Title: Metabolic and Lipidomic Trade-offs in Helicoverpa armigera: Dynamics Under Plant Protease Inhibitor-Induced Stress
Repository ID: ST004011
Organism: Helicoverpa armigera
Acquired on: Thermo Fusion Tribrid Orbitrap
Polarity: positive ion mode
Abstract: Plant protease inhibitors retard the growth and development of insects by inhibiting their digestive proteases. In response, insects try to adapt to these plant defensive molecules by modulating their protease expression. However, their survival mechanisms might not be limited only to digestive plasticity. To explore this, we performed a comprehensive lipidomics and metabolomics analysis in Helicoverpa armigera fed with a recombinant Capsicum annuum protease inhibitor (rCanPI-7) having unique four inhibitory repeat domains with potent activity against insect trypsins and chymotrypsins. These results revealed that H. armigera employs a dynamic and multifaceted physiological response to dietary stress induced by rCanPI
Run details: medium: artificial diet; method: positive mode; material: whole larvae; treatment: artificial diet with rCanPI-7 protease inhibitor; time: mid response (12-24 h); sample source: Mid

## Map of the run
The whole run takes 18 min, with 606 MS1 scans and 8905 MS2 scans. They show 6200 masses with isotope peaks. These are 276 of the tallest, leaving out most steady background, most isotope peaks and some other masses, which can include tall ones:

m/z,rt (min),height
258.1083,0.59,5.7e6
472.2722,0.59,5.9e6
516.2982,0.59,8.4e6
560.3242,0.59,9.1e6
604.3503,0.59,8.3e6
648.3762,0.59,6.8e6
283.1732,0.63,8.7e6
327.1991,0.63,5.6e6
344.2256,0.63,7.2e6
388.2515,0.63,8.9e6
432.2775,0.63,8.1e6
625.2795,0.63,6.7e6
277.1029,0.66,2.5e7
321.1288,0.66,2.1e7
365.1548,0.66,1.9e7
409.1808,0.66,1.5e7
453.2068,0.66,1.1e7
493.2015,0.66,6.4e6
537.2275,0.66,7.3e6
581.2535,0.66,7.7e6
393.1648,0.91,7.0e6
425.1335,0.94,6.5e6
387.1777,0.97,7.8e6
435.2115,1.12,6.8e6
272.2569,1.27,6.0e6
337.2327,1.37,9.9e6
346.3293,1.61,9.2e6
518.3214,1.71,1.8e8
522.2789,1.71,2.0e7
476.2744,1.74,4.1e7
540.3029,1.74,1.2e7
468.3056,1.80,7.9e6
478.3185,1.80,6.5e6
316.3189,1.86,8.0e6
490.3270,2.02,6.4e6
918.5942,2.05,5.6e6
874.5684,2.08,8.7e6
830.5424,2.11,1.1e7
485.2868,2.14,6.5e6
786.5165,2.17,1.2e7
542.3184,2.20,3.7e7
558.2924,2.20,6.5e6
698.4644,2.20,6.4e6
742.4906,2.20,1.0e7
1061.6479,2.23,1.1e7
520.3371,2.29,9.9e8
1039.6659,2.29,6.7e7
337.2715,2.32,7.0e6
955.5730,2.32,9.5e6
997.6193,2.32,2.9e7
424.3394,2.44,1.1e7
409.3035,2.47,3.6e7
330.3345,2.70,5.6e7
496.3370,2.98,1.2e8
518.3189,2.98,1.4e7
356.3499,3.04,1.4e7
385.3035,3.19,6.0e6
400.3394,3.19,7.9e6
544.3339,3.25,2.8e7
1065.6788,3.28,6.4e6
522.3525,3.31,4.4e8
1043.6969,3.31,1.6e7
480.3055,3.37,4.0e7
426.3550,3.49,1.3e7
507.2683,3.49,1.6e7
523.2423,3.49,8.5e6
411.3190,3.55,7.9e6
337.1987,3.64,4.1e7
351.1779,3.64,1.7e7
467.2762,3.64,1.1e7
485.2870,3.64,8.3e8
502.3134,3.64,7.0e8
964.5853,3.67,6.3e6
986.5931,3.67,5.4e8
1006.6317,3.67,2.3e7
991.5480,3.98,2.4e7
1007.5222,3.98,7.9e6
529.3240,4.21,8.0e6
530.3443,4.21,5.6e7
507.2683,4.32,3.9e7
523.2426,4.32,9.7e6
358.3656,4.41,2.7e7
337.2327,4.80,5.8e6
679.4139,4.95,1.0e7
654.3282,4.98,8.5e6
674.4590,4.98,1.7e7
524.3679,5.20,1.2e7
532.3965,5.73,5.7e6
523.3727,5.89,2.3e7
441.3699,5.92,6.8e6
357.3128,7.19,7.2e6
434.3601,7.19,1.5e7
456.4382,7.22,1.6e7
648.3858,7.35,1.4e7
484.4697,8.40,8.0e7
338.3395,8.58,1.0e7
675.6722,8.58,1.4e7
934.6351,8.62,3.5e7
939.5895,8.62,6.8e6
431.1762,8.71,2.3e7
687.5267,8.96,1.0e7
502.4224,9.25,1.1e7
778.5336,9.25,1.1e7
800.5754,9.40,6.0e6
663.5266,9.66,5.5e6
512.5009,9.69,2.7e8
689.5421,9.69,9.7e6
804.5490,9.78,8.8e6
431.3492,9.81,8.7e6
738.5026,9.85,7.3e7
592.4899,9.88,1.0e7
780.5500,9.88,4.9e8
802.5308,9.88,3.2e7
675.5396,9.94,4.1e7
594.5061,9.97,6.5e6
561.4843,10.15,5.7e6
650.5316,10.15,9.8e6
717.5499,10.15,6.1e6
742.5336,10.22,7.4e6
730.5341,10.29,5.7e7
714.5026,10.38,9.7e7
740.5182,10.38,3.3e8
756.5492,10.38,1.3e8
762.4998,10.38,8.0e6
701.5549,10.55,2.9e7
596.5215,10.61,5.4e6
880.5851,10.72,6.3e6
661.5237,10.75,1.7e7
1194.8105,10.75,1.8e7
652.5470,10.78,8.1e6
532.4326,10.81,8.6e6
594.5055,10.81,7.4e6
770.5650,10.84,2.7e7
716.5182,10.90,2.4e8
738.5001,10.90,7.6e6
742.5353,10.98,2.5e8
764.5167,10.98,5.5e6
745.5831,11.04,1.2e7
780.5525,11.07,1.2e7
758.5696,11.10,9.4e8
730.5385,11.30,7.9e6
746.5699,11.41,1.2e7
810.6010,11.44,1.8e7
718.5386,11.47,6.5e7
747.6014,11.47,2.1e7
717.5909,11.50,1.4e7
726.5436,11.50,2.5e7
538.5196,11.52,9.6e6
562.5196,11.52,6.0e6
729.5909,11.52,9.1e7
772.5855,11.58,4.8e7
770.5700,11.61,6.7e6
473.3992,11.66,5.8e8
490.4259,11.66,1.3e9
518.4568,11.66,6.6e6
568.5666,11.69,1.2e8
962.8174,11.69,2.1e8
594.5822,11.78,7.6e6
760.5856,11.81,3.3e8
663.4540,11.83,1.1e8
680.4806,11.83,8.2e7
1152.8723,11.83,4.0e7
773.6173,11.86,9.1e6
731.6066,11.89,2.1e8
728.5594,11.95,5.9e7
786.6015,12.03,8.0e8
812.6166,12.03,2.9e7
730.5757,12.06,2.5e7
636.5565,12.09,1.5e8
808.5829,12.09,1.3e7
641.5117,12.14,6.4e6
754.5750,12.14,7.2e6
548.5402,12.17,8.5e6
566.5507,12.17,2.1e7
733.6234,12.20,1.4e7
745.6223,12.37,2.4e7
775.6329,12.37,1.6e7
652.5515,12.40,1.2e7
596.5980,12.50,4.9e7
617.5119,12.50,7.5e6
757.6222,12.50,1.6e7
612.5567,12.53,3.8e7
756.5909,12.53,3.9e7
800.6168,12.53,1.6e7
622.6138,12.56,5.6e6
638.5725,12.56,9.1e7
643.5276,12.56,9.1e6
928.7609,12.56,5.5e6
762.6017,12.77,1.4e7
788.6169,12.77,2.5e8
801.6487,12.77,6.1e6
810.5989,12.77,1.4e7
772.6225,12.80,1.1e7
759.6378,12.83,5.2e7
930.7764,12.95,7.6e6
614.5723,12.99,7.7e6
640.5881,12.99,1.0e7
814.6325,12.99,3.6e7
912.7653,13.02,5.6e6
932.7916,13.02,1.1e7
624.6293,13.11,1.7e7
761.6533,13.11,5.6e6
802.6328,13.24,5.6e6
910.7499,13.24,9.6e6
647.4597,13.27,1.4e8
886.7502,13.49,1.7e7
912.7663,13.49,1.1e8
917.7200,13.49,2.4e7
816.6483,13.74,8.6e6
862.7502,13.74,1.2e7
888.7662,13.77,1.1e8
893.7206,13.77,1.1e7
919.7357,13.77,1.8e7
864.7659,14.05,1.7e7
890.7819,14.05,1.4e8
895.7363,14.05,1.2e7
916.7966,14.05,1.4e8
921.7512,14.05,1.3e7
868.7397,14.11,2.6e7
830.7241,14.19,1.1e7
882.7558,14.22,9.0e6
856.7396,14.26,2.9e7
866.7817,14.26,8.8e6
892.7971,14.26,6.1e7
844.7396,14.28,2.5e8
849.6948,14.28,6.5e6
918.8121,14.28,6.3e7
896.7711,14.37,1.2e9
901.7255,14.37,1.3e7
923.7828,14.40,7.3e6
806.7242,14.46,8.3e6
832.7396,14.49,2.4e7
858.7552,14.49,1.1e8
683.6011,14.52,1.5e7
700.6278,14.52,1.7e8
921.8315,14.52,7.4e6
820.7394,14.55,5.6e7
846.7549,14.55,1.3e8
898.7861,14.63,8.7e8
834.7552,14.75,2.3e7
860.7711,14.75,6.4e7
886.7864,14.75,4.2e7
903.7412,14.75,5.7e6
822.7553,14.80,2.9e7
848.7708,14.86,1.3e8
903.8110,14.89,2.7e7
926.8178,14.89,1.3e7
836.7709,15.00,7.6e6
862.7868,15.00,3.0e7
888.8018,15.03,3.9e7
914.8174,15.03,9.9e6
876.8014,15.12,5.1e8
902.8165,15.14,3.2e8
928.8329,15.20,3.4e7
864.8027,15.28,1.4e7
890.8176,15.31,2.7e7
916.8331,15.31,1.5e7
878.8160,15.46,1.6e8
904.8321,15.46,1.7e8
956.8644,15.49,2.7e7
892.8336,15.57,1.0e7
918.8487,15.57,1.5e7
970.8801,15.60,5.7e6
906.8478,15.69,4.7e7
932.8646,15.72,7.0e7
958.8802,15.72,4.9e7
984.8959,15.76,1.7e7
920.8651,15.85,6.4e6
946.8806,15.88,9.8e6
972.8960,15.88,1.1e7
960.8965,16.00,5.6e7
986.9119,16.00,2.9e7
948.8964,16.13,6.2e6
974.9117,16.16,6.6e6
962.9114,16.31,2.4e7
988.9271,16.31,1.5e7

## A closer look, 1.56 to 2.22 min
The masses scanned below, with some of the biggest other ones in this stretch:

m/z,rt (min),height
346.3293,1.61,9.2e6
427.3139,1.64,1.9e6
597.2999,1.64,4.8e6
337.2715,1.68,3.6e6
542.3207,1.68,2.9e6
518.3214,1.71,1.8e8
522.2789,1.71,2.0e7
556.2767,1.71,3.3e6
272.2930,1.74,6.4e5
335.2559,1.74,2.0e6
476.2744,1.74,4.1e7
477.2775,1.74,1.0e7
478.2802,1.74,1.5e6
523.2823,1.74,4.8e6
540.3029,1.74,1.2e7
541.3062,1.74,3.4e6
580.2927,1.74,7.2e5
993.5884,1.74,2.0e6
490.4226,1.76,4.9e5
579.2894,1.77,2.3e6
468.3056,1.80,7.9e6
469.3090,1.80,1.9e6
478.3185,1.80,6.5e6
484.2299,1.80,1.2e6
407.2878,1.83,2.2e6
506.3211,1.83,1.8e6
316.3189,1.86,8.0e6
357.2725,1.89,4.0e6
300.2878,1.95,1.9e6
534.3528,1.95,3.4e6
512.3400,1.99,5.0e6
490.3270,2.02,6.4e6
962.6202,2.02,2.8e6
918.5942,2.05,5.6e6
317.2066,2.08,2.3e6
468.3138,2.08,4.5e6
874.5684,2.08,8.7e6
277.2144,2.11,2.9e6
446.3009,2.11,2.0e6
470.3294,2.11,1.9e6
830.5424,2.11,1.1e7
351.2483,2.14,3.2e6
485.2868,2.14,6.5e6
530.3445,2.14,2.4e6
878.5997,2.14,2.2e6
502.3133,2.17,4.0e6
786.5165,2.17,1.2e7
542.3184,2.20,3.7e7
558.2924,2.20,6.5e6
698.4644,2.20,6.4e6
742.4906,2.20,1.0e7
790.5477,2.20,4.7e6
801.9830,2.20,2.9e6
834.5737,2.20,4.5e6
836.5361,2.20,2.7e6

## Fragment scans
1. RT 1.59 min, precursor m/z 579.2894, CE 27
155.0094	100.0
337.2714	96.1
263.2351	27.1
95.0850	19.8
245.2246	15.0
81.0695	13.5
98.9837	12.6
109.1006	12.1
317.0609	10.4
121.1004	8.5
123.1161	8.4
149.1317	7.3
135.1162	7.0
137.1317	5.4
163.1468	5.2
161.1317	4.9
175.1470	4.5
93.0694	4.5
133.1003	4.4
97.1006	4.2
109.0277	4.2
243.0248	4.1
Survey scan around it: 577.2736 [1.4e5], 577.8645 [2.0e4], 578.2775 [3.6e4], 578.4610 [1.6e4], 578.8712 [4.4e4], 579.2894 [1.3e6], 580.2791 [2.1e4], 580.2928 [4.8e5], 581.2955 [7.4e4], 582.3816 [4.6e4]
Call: Ion formula probably C27H48O11P+. (p = 0.81).
Fragment ions:
- 81.0695 C6H9+
- 93.0694 C7H9+
- 95.0850 C7H11+
- 97.1006 C7H13+
- 98.9837 H4O4P+
- 109.0277 C6H5O2+
- 109.1006 C8H13+
- 121.1004 C9H13+
- 123.1161 C9H15+
- 133.1003 C10H13+
- 135.1162 C10H15+
- 137.1317 C10H17+
- 149.1317 C11H17+
- 155.0094 C3H8O5P+
- 161.1317 C12H17+
- 163.1468 C12H19+
- 175.1470 C13H19+
- 243.0248 C6H12O8P+
- 245.2246 C18H29+
- 263.2351 C18H31O+
- 337.2714 C21H37O3+

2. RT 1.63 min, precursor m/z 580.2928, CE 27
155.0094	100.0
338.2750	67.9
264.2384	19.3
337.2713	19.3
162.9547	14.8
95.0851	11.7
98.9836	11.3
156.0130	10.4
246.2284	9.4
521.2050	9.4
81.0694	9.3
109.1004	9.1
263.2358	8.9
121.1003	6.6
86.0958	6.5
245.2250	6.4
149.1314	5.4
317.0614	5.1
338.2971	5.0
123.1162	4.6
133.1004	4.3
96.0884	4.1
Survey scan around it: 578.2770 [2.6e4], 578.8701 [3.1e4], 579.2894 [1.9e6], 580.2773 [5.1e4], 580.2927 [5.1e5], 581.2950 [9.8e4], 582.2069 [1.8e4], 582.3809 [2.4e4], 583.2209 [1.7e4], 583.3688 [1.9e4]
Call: Ion formula probably C27H48O11P+. What was isolated is the M+1 isotope of that ion. (p = 0.74)

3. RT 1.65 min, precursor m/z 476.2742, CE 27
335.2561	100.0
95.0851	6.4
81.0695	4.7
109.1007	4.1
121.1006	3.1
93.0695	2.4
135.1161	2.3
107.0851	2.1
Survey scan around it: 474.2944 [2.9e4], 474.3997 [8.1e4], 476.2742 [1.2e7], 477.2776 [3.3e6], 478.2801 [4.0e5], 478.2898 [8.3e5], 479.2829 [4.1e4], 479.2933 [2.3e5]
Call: The ion is C23H43NO7P+. (p = 0.97). Likely class: Glycerophospholipids.
Fragment ions:
- 81.0695 C6H9+
- 95.0851 C7H11+
- 109.1007 C8H13+
- 335.2561 C21H35O3+ (C2H8NO4P lost)

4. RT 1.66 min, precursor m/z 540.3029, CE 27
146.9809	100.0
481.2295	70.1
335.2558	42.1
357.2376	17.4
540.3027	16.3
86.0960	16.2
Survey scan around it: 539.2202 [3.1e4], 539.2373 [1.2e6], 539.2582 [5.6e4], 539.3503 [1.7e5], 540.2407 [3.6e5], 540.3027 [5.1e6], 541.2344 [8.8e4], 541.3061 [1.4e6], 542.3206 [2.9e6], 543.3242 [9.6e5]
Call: Tentatively the lipid LPC 18:3 (C26H48NO7P, [M+Na]+). (p = 0.63).
Fragment ions:
- 86.0960 C5H12N+
- 146.9809 C2H5NaO4P+
- 481.2295 C23H39NaO7P+ (C3H9N lost)
- 540.3027 C26H48NNaO7P+ (precursor)

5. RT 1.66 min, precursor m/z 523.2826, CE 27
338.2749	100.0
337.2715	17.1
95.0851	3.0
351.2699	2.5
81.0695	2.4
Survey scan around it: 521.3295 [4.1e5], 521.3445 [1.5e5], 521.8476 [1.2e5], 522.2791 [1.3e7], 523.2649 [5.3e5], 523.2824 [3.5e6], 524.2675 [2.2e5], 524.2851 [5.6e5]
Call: Ion formula probably C26H45NaO7P+. This ion alone may not settle the call. (p = 0.70)

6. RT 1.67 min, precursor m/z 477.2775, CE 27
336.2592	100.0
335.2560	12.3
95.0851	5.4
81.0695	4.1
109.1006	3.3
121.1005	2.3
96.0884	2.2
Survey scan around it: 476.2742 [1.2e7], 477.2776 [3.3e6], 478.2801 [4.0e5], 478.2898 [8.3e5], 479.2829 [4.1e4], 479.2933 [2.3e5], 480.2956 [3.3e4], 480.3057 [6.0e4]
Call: Ion formula probably C23H43NO7P+. What was isolated is the M+1 isotope of that ion.

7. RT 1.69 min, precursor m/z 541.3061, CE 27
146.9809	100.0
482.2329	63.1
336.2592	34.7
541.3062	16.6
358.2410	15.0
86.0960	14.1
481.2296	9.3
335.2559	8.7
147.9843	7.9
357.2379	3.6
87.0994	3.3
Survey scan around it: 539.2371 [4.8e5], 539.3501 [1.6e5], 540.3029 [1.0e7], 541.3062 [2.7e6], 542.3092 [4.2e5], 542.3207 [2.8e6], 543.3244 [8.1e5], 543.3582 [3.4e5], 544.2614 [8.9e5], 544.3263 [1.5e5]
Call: Tentatively the lipid LPC 18:3 (C26H48NO7P, [M+Na]+). What was isolated is the M+1 isotope of that ion. (p = 0.59)

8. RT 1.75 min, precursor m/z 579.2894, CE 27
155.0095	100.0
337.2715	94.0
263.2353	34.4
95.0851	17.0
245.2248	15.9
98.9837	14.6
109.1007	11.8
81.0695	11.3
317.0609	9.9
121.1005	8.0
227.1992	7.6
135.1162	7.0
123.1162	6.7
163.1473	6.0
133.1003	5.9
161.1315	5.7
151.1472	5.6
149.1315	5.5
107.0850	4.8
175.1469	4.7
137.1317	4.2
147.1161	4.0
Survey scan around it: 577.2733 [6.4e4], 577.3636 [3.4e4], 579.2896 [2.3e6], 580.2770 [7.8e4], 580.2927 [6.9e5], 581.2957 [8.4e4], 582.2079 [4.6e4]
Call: Ion formula probably C27H48O11P+. (p = 0.81).
Fragment ions:
- 81.0695 C6H9+
- 95.0851 C7H11+
- 98.9837 H4O4P+
- 107.0850 C8H11+
- 109.1007 C8H13+
- 121.1005 C9H13+
- 123.1162 C9H15+
- 133.1003 C10H13+
- 135.1162 C10H15+
- 137.1317 C10H17+
- 149.1315 C11H17+
- 151.1472 C11H19+
- 155.0095 C3H8O5P+
- 161.1315 C12H17+
- 163.1473 C12H19+
- 175.1469 C13H19+
- 227.1992 C14H27O2+
- 245.2248 C18H29+
- 263.2353 C18H31O+
- 337.2715 C21H37O3+

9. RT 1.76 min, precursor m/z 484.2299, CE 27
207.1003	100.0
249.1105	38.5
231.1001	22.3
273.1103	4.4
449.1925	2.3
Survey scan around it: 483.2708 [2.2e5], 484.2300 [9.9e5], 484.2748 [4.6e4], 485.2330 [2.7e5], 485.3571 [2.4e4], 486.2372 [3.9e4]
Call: Tentative formulas, best first: C20H39NO10P+, score 0.34; C25H35NNaO7+, score 0.09.

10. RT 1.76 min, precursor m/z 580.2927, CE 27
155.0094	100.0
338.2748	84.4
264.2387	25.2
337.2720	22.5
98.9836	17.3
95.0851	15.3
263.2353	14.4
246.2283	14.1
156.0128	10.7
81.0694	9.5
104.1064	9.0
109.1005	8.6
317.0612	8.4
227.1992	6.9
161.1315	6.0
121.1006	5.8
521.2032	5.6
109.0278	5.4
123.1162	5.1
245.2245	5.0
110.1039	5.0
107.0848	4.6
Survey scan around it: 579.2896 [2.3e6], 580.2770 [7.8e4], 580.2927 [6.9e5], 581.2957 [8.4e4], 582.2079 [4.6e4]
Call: C27H48O11P+; most likely C27H47O11P as [M+H]+. No structure assigned. (p = 0.70) Likely class: Glycerophospholipids. What was isolated is the M+1 isotope of that ion.

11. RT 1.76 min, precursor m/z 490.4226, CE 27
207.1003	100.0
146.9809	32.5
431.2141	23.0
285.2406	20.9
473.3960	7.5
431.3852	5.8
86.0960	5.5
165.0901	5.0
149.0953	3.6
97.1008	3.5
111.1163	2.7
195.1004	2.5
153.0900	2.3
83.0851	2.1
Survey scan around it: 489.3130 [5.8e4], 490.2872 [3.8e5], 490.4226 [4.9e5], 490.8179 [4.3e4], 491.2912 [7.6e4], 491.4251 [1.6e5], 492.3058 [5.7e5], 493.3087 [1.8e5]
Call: alpha-TOCHOPHERYL ACETATE, CC(=O)Oc1c(C)c(C)c2c(c1C)CCC(C)(CCCC(C)CCCC(C)CCCC(C)C)O2 or a close isomer (C31H52O3, [M+NH4]+). (p = 0.94). Likely class: Prenol lipids.
Structure candidates for C31H52O3 [M+NH4]+, most likely first:
- alpha-TOCHOPHERYL ACETATE, CC(=O)Oc1c(C)c(C)c2c(c1C)CCC(C)(CCCC(C)CCCC(C)CCCC(C)C)O2, p=0.29
- CCCCCCCCCCCCCCCCC1(C)CCc2c(C)c(OC(C)=O)c(C)c(C)c2O1, p=0.05
- CC(=O)Oc1c(C)c(C)c2c(c1C)CCC(C)(CCCCC(C)CCCC(C)CCC(C)C)O2, p=0.04
- CCC(C)CCCC(C)CCCC(C)CCC1(C)CCc2c(C)c(OC(C)=O)c(C)c(C)c2O1, p=0.03
- CCC(CCCC(C)CCCC(C)C)CCC1(C)CCc2c(C)c(OC(C)=O)c(C)c(C)c2O1, p=0.03
- something else, p=0.56
Fragment ions:
- 165.0901 C10H13O2+
- 207.1003 C12H15O3+
- 285.2406 C17H33O3+
- 431.3852 C29H51O2+ (C2H5NO lost)
- 473.3960 C31H53O3+ (NH3 lost)

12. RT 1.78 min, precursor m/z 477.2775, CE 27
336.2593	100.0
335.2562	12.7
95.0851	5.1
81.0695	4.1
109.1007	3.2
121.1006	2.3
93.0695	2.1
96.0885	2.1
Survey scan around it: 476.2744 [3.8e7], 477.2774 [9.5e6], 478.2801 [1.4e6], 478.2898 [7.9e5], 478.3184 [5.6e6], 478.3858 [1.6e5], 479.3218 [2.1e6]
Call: Ion formula probably C23H43NO7P+. What was isolated is the M+1 isotope of that ion.

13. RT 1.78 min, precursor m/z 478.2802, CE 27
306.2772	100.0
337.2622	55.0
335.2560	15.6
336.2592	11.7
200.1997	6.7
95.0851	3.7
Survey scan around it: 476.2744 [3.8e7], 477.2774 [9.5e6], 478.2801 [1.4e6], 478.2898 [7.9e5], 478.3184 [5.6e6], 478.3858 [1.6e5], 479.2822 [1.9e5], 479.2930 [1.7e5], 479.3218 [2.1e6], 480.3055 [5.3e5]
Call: Mass differences fit C2H8NO4P to 337.2622. Tentative formulas, best first: C24H41NNaO7+, score 0.09. The spectrum may be mixed.

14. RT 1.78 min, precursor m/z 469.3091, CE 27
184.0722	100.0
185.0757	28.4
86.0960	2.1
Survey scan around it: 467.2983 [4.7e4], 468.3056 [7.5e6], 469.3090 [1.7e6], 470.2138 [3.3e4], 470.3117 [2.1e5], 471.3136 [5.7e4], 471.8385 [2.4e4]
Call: The ion is C22H47NO7P+. (p = 0.94) Likely class: Glycerophospholipids. What was isolated is the M+1 isotope of that ion.

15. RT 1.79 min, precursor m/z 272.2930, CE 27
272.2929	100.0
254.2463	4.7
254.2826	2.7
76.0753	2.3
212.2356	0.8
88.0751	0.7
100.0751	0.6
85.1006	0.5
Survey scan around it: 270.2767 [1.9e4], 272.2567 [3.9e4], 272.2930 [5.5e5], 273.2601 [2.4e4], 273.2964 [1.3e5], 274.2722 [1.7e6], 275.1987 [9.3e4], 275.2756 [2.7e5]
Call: Ion formula probably C17H38NO+. (p = 0.64).
Fragment ions:
- 76.0753 C3H10NO+ (C14H28 lost)
- 85.1006 C6H13+ (C11H25NO lost)
- 88.0751 C4H10NO+ (C13H28 lost)
- 212.2356 C14H30N+ (C3H8O lost)
- 254.2826 C17H36N+ (H2O lost)
- 272.2929 C17H38NO+ (precursor)

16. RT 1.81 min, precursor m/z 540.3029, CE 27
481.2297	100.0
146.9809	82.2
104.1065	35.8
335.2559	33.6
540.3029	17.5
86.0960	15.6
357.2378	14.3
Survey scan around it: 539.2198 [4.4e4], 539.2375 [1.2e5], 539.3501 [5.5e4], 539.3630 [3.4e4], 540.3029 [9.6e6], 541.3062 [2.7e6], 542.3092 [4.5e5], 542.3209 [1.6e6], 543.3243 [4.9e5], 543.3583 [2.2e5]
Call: The ion is C26H48NNaO7P+. (p = 0.95). Likely class: Glycerophospholipids. This scan alone may not settle the call.
Fragment ions:
- 86.0960 C5H12N+
- 104.1065 C5H14NO+
- 146.9809 C2H5NaO4P+
- 481.2297 C23H39NaO7P+ (C3H9N lost)
- 540.3029 C26H48NNaO7P+ (precursor)

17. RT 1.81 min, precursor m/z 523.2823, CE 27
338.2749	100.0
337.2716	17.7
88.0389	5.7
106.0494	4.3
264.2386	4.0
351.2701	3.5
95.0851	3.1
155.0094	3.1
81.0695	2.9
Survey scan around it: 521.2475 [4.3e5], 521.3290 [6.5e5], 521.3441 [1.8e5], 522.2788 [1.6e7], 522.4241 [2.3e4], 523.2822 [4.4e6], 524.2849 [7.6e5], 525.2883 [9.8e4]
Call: The ion is C26H45NaO7P+. This ion alone may not settle the call. (p = 0.95)

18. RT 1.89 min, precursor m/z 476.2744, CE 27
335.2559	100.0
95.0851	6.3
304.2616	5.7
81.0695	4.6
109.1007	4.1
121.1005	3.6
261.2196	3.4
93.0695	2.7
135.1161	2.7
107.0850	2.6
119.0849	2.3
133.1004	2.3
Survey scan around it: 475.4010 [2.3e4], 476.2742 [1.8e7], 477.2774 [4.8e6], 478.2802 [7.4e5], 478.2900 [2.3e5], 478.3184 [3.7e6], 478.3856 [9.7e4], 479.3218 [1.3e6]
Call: Fragments are those of a lysophosphatidylethanolamine. Mass fits LPE 18:3, C23H42NO7P, as [M+H]+. The chain is known only by its carbons and double bonds.
Fragment ions:
- 81.0695 C6H9+
- 95.0851 C7H11+
- 109.1007 C8H13+
- 304.2616 C20H34NO+ (C3H9O6P lost)
- 335.2559 C21H35O3+ (C2H8NO4P lost)

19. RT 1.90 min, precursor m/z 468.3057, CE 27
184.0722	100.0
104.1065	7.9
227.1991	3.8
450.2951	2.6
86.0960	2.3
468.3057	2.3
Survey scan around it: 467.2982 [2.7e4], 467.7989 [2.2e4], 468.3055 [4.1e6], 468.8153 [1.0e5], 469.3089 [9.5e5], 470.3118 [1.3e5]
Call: Level 3: LPC 14:0 | C22H46NO7P | [M+H]+. Branching and the place of the chain on the backbone are not determined.
Fragment ions:
- 104.1065 C5H14NO+
- 184.0722 C5H15NO4P+
- 468.3057 C22H47NO7P+ (precursor)

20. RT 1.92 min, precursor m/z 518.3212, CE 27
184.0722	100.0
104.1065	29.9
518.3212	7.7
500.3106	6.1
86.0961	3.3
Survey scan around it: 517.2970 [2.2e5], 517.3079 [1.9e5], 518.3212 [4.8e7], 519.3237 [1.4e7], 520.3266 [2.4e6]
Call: This mass peaks at the same time as that of scan 4, and the two masses fit one molecule, C26H48NO7P, as [M+Na]+ there and [M+H]+ here. Level 3: LPC 18:3 | C26H48NO7P | [M+H]+. Double-bond position and branching are not determined.
Fragment ions:
- 104.1065 C5H14NO+
- 184.0722 C5H15NO4P+
- 500.3106 C26H47NO6P+ (H2O lost)
- 518.3212 C26H49NO7P+ (precursor)

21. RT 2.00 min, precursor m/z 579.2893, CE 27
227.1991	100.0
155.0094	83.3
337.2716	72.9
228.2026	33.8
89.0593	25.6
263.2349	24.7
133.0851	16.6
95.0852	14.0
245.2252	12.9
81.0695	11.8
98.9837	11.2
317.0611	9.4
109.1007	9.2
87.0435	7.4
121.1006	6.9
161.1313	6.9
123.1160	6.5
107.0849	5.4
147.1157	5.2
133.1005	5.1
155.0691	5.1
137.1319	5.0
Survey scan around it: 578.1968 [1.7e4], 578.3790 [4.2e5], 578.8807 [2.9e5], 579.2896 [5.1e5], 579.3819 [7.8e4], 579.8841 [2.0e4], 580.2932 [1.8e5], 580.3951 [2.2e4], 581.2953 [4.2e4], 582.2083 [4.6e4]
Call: Ion formula probably C27H48O11P+. (p = 0.79). Likely class: Glycerophospholipids. This scan alone may not settle the call.
Fragment ions:
- 81.0695 C6H9+
- 87.0435 C4H7O2+
- 89.0593 C4H9O2+
- 95.0852 C7H11+
- 98.9837 H4O4P+
- 107.0849 C8H11+
- 109.1007 C8H13+
- 121.1006 C9H13+
- 123.1160 C9H15+
- 133.0851 C6H13O3+
- 133.1005 C10H13+
- 137.1319 C10H17+
- 147.1157 C11H15+
- 155.0094 C3H8O5P+
- 155.0691 C8H11O3+
- 161.1313 C12H17+
- 227.1991 C14H27O2+
- 245.2252 C18H29+
- 263.2349 C18H31O+
- 337.2716 C21H37O3+

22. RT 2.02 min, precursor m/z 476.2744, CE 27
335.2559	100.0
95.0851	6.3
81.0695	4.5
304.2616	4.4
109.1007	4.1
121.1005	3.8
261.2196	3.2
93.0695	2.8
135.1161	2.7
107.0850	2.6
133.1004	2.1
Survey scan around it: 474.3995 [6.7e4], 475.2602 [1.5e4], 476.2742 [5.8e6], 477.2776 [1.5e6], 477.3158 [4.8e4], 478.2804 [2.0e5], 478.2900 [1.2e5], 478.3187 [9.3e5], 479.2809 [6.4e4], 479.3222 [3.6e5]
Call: Lipid: LPE 18:3 (C23H42NO7P, [M+H]+).
Fragment ions:
- 81.0695 C6H9+
- 95.0851 C7H11+
- 109.1007 C8H13+
- 304.2616 C20H34NO+ (C3H9O6P lost)
- 335.2559 C21H35O3+ (C2H8NO4P lost)

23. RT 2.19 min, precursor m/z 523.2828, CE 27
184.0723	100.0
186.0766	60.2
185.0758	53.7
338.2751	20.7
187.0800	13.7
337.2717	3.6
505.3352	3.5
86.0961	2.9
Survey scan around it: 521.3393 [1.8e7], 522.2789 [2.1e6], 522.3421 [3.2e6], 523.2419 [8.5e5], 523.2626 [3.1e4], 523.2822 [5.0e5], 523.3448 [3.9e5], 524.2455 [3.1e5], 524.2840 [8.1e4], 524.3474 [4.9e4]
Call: Tentatively the lipid LPS 18:2 (C24H44NO9P, [M+H]+). What was isolated is the M+1 isotope of that ion. (p = 0.79) The spectrum may be mixed.

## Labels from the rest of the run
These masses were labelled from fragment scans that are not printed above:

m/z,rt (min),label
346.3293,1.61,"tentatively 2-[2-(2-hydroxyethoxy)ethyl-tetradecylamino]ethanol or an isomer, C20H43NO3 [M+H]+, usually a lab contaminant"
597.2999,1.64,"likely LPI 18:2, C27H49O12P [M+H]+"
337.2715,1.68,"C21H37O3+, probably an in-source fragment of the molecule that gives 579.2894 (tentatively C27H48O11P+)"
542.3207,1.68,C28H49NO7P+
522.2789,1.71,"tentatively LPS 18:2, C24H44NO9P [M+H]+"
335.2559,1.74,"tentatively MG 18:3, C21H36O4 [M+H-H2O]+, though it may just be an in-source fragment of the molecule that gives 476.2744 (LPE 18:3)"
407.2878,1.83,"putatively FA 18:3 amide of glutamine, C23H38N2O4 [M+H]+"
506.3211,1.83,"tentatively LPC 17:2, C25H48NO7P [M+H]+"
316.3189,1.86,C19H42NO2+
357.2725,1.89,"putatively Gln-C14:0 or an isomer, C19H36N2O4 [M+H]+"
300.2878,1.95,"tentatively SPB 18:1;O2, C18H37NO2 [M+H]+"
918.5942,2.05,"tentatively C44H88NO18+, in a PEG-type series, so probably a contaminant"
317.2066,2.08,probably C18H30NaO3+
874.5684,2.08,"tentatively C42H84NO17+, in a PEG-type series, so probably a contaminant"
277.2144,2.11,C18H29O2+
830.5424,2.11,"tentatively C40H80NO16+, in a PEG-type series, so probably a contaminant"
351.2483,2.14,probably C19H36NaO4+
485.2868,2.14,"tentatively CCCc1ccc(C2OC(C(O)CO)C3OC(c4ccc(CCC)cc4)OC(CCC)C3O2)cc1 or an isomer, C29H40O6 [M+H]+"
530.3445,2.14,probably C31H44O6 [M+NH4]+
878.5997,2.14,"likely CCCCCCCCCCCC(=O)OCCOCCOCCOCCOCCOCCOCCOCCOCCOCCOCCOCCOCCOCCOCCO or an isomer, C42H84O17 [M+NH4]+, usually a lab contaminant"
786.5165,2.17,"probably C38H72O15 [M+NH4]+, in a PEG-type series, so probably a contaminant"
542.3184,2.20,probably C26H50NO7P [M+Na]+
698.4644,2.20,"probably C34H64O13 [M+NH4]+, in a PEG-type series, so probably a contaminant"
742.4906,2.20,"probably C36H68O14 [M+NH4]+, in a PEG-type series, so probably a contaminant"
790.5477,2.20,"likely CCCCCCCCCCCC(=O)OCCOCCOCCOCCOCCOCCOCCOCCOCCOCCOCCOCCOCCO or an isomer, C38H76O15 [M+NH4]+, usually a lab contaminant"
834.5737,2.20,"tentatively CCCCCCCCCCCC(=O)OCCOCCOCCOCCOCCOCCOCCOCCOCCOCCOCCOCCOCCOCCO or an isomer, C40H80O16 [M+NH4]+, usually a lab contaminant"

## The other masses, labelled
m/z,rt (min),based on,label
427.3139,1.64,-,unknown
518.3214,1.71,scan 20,"LPC 18:3, C26H48NO7P [M+H]+"
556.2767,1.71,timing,probably [M+K]+ of the molecule that gives 518.3214 (LPC 18:3)
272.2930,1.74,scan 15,tentatively C17H38NO+
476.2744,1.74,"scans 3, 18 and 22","LPE 18:3, C23H42NO7P [M+H]+"
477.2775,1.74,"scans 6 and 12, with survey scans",probably an isotope peak of 476.2744
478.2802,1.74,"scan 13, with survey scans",probably an isotope peak of 476.2744
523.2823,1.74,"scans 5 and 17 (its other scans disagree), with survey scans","probably an isotope peak of 522.2789, and not the ion that its scan alone suggests"
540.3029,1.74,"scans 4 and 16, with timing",probably [M+Na]+ of the molecule that gives 518.3214 (LPC 18:3)
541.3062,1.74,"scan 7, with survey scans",probably an isotope peak of 540.3029
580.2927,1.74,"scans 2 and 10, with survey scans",probably an isotope peak of 579.2894
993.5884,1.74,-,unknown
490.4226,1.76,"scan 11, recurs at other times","alpha-TOCHOPHERYL ACETATE or an isomer, C31H52O3 [M+NH4]+ (perhaps background, or a peak's tail)"
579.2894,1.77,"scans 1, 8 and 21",tentatively C27H48O11P+
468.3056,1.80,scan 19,"LPC 14:0, C22H46NO7P [M+H]+"
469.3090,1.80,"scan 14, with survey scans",probably an isotope peak of 468.3056
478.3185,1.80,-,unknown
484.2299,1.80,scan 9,unknown
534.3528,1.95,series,"likely a PEG-type polymer or detergent, in a series 44.026 Da apart in neutral mass"
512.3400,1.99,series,"likely a PEG-type polymer or detergent, in a series 44.026 Da apart in neutral mass"
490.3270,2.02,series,"likely a PEG-type polymer or detergent, in a series 44.026 Da apart in neutral mass"
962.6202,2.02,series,"likely a PEG-type polymer or detergent, in a series 44.026 Da apart in neutral mass"
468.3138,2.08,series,"likely a PEG-type polymer or detergent, in a series 44.026 Da apart in neutral mass"
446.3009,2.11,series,"likely a PEG-type polymer or detergent, in a series 44.026 Da apart in neutral mass"
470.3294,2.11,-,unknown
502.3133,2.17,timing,probably [M+NH4]+ of the molecule that gives 485.2868 (C29H40O6)
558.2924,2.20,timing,probably [M+K]+ of the molecule that gives 542.3184 (C26H50NO7P)
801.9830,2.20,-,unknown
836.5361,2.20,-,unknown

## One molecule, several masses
- At 1.71 min, 3 masses probably come from one molecule, LPC 18:3 (C26H48NO7P): 518.3214 [M+H]+, 540.3029 [M+Na]+ and 556.2767 [M+K]+.
- At 2.14 min, 2 masses probably come from one molecule, tentatively CCCc1ccc(C2OC(C(O)CO)C3OC(c4ccc(CCC)cc4)OC(CCC)C3O2)cc1 or an isomer (C29H40O6): 485.2868 [M+H]+ and 502.3133 [M+NH4]+.
- At 2.20 min, 2 masses probably come from one molecule, C26H50NO7P: 542.3184 [M+Na]+ and 558.2924 [M+K]+.